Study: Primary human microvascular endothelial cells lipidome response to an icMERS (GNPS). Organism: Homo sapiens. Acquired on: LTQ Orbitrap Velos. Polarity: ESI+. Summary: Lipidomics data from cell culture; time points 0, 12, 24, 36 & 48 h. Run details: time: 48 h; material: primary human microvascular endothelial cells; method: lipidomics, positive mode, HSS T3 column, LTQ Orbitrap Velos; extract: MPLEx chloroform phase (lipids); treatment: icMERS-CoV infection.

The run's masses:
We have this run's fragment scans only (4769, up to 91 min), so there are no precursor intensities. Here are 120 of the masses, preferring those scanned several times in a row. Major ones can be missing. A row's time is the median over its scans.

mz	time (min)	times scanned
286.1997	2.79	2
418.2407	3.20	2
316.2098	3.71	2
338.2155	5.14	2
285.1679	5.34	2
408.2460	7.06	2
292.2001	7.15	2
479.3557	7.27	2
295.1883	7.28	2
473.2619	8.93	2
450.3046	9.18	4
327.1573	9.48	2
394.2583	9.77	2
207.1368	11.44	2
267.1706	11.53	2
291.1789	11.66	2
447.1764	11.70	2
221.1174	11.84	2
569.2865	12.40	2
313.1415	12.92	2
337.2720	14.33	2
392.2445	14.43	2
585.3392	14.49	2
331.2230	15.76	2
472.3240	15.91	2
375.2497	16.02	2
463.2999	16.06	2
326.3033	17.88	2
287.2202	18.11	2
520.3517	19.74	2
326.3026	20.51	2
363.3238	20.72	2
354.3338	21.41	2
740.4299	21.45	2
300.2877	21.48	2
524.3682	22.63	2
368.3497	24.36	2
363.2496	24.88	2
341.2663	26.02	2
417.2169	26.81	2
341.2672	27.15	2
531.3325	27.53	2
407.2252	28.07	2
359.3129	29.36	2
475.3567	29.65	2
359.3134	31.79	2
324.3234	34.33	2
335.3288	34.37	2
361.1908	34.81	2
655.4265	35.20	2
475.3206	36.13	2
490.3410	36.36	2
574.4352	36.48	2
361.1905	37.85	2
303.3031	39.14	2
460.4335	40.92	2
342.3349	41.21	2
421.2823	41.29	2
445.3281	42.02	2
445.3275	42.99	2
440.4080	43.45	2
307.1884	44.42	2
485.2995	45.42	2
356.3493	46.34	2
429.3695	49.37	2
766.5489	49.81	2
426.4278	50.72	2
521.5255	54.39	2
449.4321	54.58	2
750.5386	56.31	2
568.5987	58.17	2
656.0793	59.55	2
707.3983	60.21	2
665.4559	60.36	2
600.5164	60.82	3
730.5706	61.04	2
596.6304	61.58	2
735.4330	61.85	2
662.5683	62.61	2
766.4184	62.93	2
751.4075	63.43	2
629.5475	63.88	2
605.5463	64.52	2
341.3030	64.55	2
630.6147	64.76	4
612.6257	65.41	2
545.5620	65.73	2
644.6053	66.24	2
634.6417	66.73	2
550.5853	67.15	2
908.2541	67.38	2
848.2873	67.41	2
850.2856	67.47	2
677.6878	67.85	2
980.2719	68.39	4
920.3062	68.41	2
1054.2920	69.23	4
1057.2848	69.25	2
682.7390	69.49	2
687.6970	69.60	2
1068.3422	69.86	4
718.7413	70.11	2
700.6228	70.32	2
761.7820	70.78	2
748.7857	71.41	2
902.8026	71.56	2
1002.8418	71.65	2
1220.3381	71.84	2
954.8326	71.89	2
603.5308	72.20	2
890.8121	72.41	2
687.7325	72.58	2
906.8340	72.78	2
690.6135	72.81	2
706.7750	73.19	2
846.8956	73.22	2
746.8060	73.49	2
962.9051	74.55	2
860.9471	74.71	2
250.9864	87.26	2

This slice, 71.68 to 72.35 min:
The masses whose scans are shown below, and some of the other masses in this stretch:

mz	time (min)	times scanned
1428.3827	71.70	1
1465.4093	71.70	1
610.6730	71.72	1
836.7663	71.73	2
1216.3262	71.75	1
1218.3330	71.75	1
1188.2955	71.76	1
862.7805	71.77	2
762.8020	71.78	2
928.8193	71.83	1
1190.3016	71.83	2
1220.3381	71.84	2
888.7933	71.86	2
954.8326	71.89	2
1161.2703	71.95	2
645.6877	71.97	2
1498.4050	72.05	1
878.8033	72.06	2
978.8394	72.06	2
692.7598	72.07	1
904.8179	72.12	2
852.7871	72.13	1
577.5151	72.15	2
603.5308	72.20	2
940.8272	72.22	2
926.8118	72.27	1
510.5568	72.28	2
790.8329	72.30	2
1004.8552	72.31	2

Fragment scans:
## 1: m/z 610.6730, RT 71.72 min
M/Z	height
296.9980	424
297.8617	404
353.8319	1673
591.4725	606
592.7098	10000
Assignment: Likely inorganic or metal-containing ion.

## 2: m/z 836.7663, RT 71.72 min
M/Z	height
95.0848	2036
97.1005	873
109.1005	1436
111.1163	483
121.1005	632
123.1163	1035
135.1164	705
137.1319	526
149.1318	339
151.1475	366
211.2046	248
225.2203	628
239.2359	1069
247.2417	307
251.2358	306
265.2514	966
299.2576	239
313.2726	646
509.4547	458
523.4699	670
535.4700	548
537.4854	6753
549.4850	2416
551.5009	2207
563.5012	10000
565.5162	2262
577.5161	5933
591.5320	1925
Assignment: Level 3: TG 49:1 | C52H98O6 | [M+NH4]+.
Fragment ions: m/z 95.0848 C7H11+; m/z 97.1005 C7H13+; m/z 109.1005 C8H13+; m/z 111.1163 C8H15+; m/z 121.1005 C9H13+; m/z 123.1163 C9H15+; m/z 135.1164 C10H15+; m/z 137.1319 C10H17+; m/z 225.2203 C15H29O+; m/z 239.2359 C16H31O+; m/z 265.2514 C18H33O+; m/z 313.2726 C19H37O3+; m/z 509.4547 C32H61O4+; m/z 523.4699 C33H63O4+; m/z 535.4700 C34H63O4+; m/z 537.4854 C34H65O4+; m/z 549.4850 C35H65O4+; m/z 551.5009 C35H67O4+; m/z 563.5012 C36H67O4+; m/z 565.5162 C36H69O4+; m/z 577.5161 C37H69O4+; m/z 591.5320 C38H71O4+

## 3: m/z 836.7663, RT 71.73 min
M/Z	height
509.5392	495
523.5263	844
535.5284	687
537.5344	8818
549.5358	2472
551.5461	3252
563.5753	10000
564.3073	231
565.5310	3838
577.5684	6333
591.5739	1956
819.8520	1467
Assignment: Composition C52H102NO6+; not identified further. A better scan would help confirm this.

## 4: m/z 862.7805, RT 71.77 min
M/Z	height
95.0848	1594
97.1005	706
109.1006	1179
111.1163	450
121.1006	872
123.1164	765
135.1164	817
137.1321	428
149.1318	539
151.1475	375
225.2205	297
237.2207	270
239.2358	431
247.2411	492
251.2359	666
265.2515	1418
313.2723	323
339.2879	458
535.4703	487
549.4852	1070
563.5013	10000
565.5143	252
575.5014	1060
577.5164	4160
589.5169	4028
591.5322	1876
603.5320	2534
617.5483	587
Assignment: triacylglycerol; TG 51:2; C54H100O6; [M+NH4]+.
Fragment ions: m/z 95.0848 C7H11+; m/z 97.1005 C7H13+; m/z 109.1006 C8H13+; m/z 111.1163 C8H15+; m/z 121.1006 C9H13+; m/z 123.1164 C9H15+; m/z 135.1164 C10H15+; m/z 137.1321 C10H17+; m/z 149.1318 C11H17+; m/z 239.2358 C16H31O+; m/z 247.2411 C18H31+; m/z 251.2359 C17H31O+; m/z 265.2515 C18H33O+; m/z 339.2879 C21H39O3+; m/z 535.4703 C34H63O4+; m/z 549.4852 C35H65O4+; m/z 563.5013 C36H67O4+; m/z 575.5014 C37H67O4+; m/z 577.5164 C37H69O4+; m/z 589.5169 C38H69O4+; m/z 591.5322 C38H71O4+; m/z 603.5320 C39H71O4+; m/z 617.5483 C40H73O4+

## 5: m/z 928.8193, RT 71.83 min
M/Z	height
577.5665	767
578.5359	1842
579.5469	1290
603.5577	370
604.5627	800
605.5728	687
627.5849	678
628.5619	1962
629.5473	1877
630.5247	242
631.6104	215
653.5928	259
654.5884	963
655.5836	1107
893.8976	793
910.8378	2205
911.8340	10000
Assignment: Best ion formula, uncertain: C59H108NO6+. What was isolated is the M+2 isotope of that ion.

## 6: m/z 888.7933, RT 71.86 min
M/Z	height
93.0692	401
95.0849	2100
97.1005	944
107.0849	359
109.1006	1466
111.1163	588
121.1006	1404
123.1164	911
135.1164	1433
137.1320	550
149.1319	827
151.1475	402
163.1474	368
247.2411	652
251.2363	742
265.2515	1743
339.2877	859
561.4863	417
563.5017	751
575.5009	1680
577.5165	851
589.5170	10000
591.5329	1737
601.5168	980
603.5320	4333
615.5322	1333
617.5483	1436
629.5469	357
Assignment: Level 3: TG 53:3 | C56H102O6 | [M+NH4]+. Sum composition; the individual chains are not resolved.
Fragment ions: m/z 93.0692 C7H9+; m/z 95.0849 C7H11+; m/z 97.1005 C7H13+; m/z 109.1006 C8H13+; m/z 111.1163 C8H15+; m/z 121.1006 C9H13+; m/z 123.1164 C9H15+; m/z 135.1164 C10H15+; m/z 137.1320 C10H17+; m/z 149.1319 C11H17+; m/z 151.1475 C11H19+; m/z 247.2411 C18H31+; m/z 251.2363 C17H31O+; m/z 265.2515 C18H33O+; m/z 339.2877 C21H39O3+; m/z 561.4863 C36H65O4+; m/z 563.5017 C36H67O4+; m/z 575.5009 C37H67O4+; m/z 577.5165 C37H69O4+; m/z 589.5170 C38H69O4+; m/z 591.5329 C38H71O4+; m/z 601.5168 C39H69O4+; m/z 603.5320 C39H71O4+; m/z 615.5322 C40H71O4+; m/z 617.5483 C40H73O4+

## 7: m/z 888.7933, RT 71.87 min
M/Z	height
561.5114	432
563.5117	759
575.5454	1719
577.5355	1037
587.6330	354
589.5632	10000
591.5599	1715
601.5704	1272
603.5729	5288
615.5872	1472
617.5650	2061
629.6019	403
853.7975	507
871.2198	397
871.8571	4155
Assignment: Best ion formula, uncertain: C56H106NO6+. A better scan would help confirm this.

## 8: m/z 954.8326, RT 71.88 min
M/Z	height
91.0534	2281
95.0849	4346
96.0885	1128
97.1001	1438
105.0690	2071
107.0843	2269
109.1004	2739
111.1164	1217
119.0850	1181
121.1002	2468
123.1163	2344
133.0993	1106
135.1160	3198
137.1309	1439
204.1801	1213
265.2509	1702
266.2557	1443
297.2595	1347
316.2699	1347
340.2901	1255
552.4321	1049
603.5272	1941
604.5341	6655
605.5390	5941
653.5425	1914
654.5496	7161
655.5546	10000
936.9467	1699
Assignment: Composition C61H110NO6+; not identified further. What was isolated is the M+2 isotope of that ion.

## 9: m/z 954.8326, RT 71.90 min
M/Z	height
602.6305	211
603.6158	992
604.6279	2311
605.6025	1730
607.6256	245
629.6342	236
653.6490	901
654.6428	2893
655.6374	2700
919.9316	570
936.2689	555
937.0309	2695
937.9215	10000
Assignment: Best ion formula, uncertain: C61H110NO6+. What was isolated is the M+2 isotope of that ion.

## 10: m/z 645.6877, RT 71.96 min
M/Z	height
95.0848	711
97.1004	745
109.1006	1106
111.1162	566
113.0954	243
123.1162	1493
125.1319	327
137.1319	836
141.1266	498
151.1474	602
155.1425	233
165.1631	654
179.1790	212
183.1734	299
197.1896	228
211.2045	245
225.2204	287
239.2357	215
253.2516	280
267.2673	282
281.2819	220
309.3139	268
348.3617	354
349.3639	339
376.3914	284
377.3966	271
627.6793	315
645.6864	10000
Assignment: Best ion formula, uncertain: C45H89O+.
Fragment ions: m/z 95.0848 C7H11+; m/z 97.1004 C7H13+; m/z 109.1006 C8H13+; m/z 111.1162 C8H15+; m/z 113.0954 C7H13O+; m/z 123.1162 C9H15+; m/z 125.1319 C9H17+; m/z 137.1319 C10H17+; m/z 141.1266 C9H17O+; m/z 151.1474 C11H19+; m/z 155.1425 C10H19O+; m/z 165.1631 C12H21+; m/z 179.1790 C13H23+; m/z 183.1734 C12H23O+; m/z 197.1896 C13H25O+; m/z 211.2045 C14H27O+; m/z 225.2204 C15H29O+; m/z 239.2357 C16H31O+; m/z 253.2516 C17H33O+; m/z 267.2673 C18H35O+; m/z 281.2819 C19H37O+; m/z 309.3139 C21H41O+; m/z 627.6793 C45H87+ loss of H2O; m/z 645.6864 precursor

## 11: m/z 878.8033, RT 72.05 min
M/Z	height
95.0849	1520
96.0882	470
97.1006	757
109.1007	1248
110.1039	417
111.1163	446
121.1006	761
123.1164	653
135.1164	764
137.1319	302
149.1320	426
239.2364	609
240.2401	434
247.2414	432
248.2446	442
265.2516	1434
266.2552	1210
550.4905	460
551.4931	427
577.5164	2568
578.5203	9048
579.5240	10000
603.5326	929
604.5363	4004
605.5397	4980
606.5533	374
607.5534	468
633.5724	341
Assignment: By mass alone: 135.1164 C10H15+, 123.1164 C9H15+, 121.1006 C9H13+, 109.1007 C8H13+, 97.1006 C7H13+, 95.0849 C7H11+. No confident formula. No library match.

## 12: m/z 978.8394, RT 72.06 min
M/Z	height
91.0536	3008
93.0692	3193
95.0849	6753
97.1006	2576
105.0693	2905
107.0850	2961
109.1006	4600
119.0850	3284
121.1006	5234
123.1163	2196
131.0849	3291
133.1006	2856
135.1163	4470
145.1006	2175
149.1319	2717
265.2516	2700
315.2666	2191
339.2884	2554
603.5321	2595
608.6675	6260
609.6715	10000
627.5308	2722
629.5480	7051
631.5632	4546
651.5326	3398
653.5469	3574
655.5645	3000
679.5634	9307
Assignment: Best ion formula, uncertain: C63H112NO6+. Likely class: Glycerolipids.
Fragment ions: m/z 91.0536 C7H7+; m/z 93.0692 C7H9+; m/z 95.0849 C7H11+; m/z 97.1006 C7H13+; m/z 105.0693 C8H9+; m/z 107.0850 C8H11+; m/z 109.1006 C8H13+; m/z 119.0850 C9H11+; m/z 121.1006 C9H13+; m/z 123.1163 C9H15+; m/z 131.0849 C10H11+; m/z 133.1006 C10H13+; m/z 135.1163 C10H15+; m/z 145.1006 C11H13+; m/z 149.1319 C11H17+; m/z 265.2516 C18H33O+; m/z 315.2666 C22H35O+; m/z 339.2884 C21H39O3+; m/z 603.5321 C39H71O4+; m/z 608.6675 C41H86NO+; m/z 627.5308 C41H71O4+; m/z 629.5480 C41H73O4+; m/z 631.5632 C41H75O4+; m/z 651.5326 C43H71O4+; m/z 653.5469 C43H73O4+; m/z 655.5645 C43H75O4+; m/z 679.5634 C45H75O4+

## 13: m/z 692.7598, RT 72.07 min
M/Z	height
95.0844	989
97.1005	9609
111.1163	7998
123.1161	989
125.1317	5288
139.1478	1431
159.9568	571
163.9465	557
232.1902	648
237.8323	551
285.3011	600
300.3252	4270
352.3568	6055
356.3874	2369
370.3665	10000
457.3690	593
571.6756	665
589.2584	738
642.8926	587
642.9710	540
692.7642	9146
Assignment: Likely inorganic or metal-containing ion. A better scan would help confirm this.

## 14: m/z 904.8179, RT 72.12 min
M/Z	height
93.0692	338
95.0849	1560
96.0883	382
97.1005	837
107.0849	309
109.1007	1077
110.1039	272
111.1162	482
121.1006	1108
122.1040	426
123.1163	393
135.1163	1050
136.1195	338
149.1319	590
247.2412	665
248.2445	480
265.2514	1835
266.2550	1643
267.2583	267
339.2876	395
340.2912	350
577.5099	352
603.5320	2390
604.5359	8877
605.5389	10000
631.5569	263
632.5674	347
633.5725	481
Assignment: By mass alone: 149.1319 C11H17+, 135.1163 C10H15+, 121.1006 C9H13+, 109.1007 C8H13+, 97.1005 C7H13+, 95.0849 C7H11+. No confident formula. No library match.

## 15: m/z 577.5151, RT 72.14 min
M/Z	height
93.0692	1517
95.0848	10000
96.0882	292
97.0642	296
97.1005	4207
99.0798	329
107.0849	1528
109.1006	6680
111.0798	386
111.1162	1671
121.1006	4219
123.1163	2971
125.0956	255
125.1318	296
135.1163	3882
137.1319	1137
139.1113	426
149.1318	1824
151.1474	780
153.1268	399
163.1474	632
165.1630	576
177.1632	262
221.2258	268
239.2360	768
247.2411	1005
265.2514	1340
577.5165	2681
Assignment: Composition C37H69O4+; not identified further. Likely class: Glycerolipids.
Fragment ions: m/z 93.0692 C7H9+; m/z 95.0848 C7H11+; m/z 97.1005 C7H13+; m/z 107.0849 C8H11+; m/z 109.1006 C8H13+; m/z 111.1162 C8H15+; m/z 121.1006 C9H13+; m/z 123.1163 C9H15+; m/z 135.1163 C10H15+; m/z 137.1319 C10H17+; m/z 139.1113 C9H15O+; m/z 149.1318 C11H17+; m/z 151.1474 C11H19+; m/z 163.1474 C12H19+; m/z 165.1630 C12H21+; m/z 239.2360 C16H31O+; m/z 247.2411 C18H31+; m/z 265.2514 C18H33O+; m/z 577.5165 precursor

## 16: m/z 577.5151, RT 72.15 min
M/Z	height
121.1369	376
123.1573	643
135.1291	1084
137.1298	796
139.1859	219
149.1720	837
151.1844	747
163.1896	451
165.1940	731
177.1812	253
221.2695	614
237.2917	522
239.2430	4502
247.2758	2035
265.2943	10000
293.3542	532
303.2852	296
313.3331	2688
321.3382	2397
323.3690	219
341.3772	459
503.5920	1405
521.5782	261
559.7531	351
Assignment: Composition C37H69O4+; not identified further. A better scan would help confirm this.

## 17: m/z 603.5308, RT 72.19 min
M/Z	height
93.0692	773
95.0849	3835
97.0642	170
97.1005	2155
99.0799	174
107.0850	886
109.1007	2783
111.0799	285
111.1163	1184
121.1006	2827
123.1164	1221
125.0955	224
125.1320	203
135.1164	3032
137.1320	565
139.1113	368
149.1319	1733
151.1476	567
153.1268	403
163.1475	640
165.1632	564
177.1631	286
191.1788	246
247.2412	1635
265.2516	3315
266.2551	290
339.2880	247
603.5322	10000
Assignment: Likely formula C39H72O5 ([M+H-H2O]+, ion C39H71O4+). Likely class: Glycerolipids.
Fragment ions: m/z 93.0692 C7H9+; m/z 95.0849 C7H11+; m/z 97.0642 C6H9O+; m/z 97.1005 C7H13+; m/z 99.0799 C6H11O+; m/z 107.0850 C8H11+; m/z 109.1007 C8H13+; m/z 111.0799 C7H11O+; m/z 111.1163 C8H15+; m/z 121.1006 C9H13+; m/z 123.1164 C9H15+; m/z 125.0955 C8H13O+; m/z 125.1320 C9H17+; m/z 135.1164 C10H15+; m/z 137.1320 C10H17+; m/z 139.1113 C9H15O+; m/z 149.1319 C11H17+; m/z 151.1476 C11H19+; m/z 153.1268 C10H17O+; m/z 163.1475 C12H19+; m/z 165.1632 C12H21+; m/z 177.1631 C13H21+; m/z 191.1788 C14H23+; m/z 247.2412 C18H31+; m/z 265.2516 C18H33O+; m/z 339.2880 C21H39O3+; m/z 603.5322 precursor

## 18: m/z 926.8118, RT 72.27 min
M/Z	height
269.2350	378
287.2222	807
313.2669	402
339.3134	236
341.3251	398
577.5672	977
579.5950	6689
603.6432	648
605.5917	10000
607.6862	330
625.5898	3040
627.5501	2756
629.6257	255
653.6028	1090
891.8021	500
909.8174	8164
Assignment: Composition C59H108NO6+; not identified further. A better scan would help confirm this.

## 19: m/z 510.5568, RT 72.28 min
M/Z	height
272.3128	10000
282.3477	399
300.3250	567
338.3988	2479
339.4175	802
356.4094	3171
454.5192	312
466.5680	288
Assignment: Composition C34H72NO+; not identified further. A better scan would help confirm this. Much of the strong signal is not assigned to this ion.

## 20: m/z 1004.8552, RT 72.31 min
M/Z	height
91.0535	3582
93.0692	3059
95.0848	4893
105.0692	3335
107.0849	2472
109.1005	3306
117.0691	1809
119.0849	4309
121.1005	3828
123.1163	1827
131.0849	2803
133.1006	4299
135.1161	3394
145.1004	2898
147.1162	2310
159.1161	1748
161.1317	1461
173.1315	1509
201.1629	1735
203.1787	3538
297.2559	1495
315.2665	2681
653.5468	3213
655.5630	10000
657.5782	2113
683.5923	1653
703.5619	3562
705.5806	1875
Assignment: Level 3: TG 62:8 | C65H110O6 | [M+NH4]+.
Fragment ions: m/z 91.0535 C7H7+; m/z 93.0692 C7H9+; m/z 95.0848 C7H11+; m/z 105.0692 C8H9+; m/z 107.0849 C8H11+; m/z 109.1005 C8H13+; m/z 117.0691 C9H9+; m/z 119.0849 C9H11+; m/z 121.1005 C9H13+; m/z 123.1163 C9H15+; m/z 131.0849 C10H11+; m/z 133.1006 C10H13+; m/z 135.1161 C10H15+; m/z 145.1004 C11H13+; m/z 147.1162 C11H15+; m/z 159.1161 C12H15+; m/z 161.1317 C12H17+; m/z 173.1315 C13H17+; m/z 201.1629 C15H21+; m/z 203.1787 C15H23+; m/z 297.2559 C22H33+; m/z 315.2665 C22H35O+; m/z 653.5468 C43H73O4+; m/z 655.5630 C43H75O4+; m/z 657.5782 C43H77O4+; m/z 683.5923 C45H79O4+; m/z 703.5619 C47H75O4+; m/z 705.5806 C47H77O4+

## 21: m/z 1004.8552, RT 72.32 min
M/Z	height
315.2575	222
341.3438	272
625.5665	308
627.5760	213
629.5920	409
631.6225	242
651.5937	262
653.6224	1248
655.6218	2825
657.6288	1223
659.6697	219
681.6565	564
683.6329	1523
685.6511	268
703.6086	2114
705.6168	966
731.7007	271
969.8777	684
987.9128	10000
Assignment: Best ion formula, uncertain: C65H114NO6+. Much of the strong signal is not assigned to this ion.

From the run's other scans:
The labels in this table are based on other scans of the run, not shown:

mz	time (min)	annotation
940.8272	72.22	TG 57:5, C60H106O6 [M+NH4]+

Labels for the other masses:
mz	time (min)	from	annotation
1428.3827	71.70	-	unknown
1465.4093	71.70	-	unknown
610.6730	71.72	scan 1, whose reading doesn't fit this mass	unknown
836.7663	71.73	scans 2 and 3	TG 49:1, C52H98O6 [M+NH4]+
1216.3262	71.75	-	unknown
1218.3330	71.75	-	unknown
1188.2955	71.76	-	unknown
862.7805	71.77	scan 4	TG 51:2, C54H100O6 [M+NH4]+
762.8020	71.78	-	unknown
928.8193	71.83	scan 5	perhaps an isotope peak of C59H108NO6+
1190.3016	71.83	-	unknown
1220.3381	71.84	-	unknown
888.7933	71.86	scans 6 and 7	TG 53:3, C56H102O6 [M+NH4]+
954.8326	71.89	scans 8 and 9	perhaps an isotope peak of C61H110NO6+
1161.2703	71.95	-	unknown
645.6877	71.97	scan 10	tentatively C45H89O+
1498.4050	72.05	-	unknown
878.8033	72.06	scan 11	unknown
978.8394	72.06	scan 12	tentatively C63H112NO6+
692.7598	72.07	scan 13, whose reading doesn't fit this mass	unknown
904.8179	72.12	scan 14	unknown
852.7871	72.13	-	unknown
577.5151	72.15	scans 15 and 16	C37H69O4+
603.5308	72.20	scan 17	probably C39H72O5 [M+H-H2O]+
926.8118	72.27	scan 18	probably C59H108NO6+
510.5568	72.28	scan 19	probably C34H72NO+ (the spectrum may be mixed)
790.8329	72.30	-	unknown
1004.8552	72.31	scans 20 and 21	TG 62:8, C65H110O6 [M+NH4]+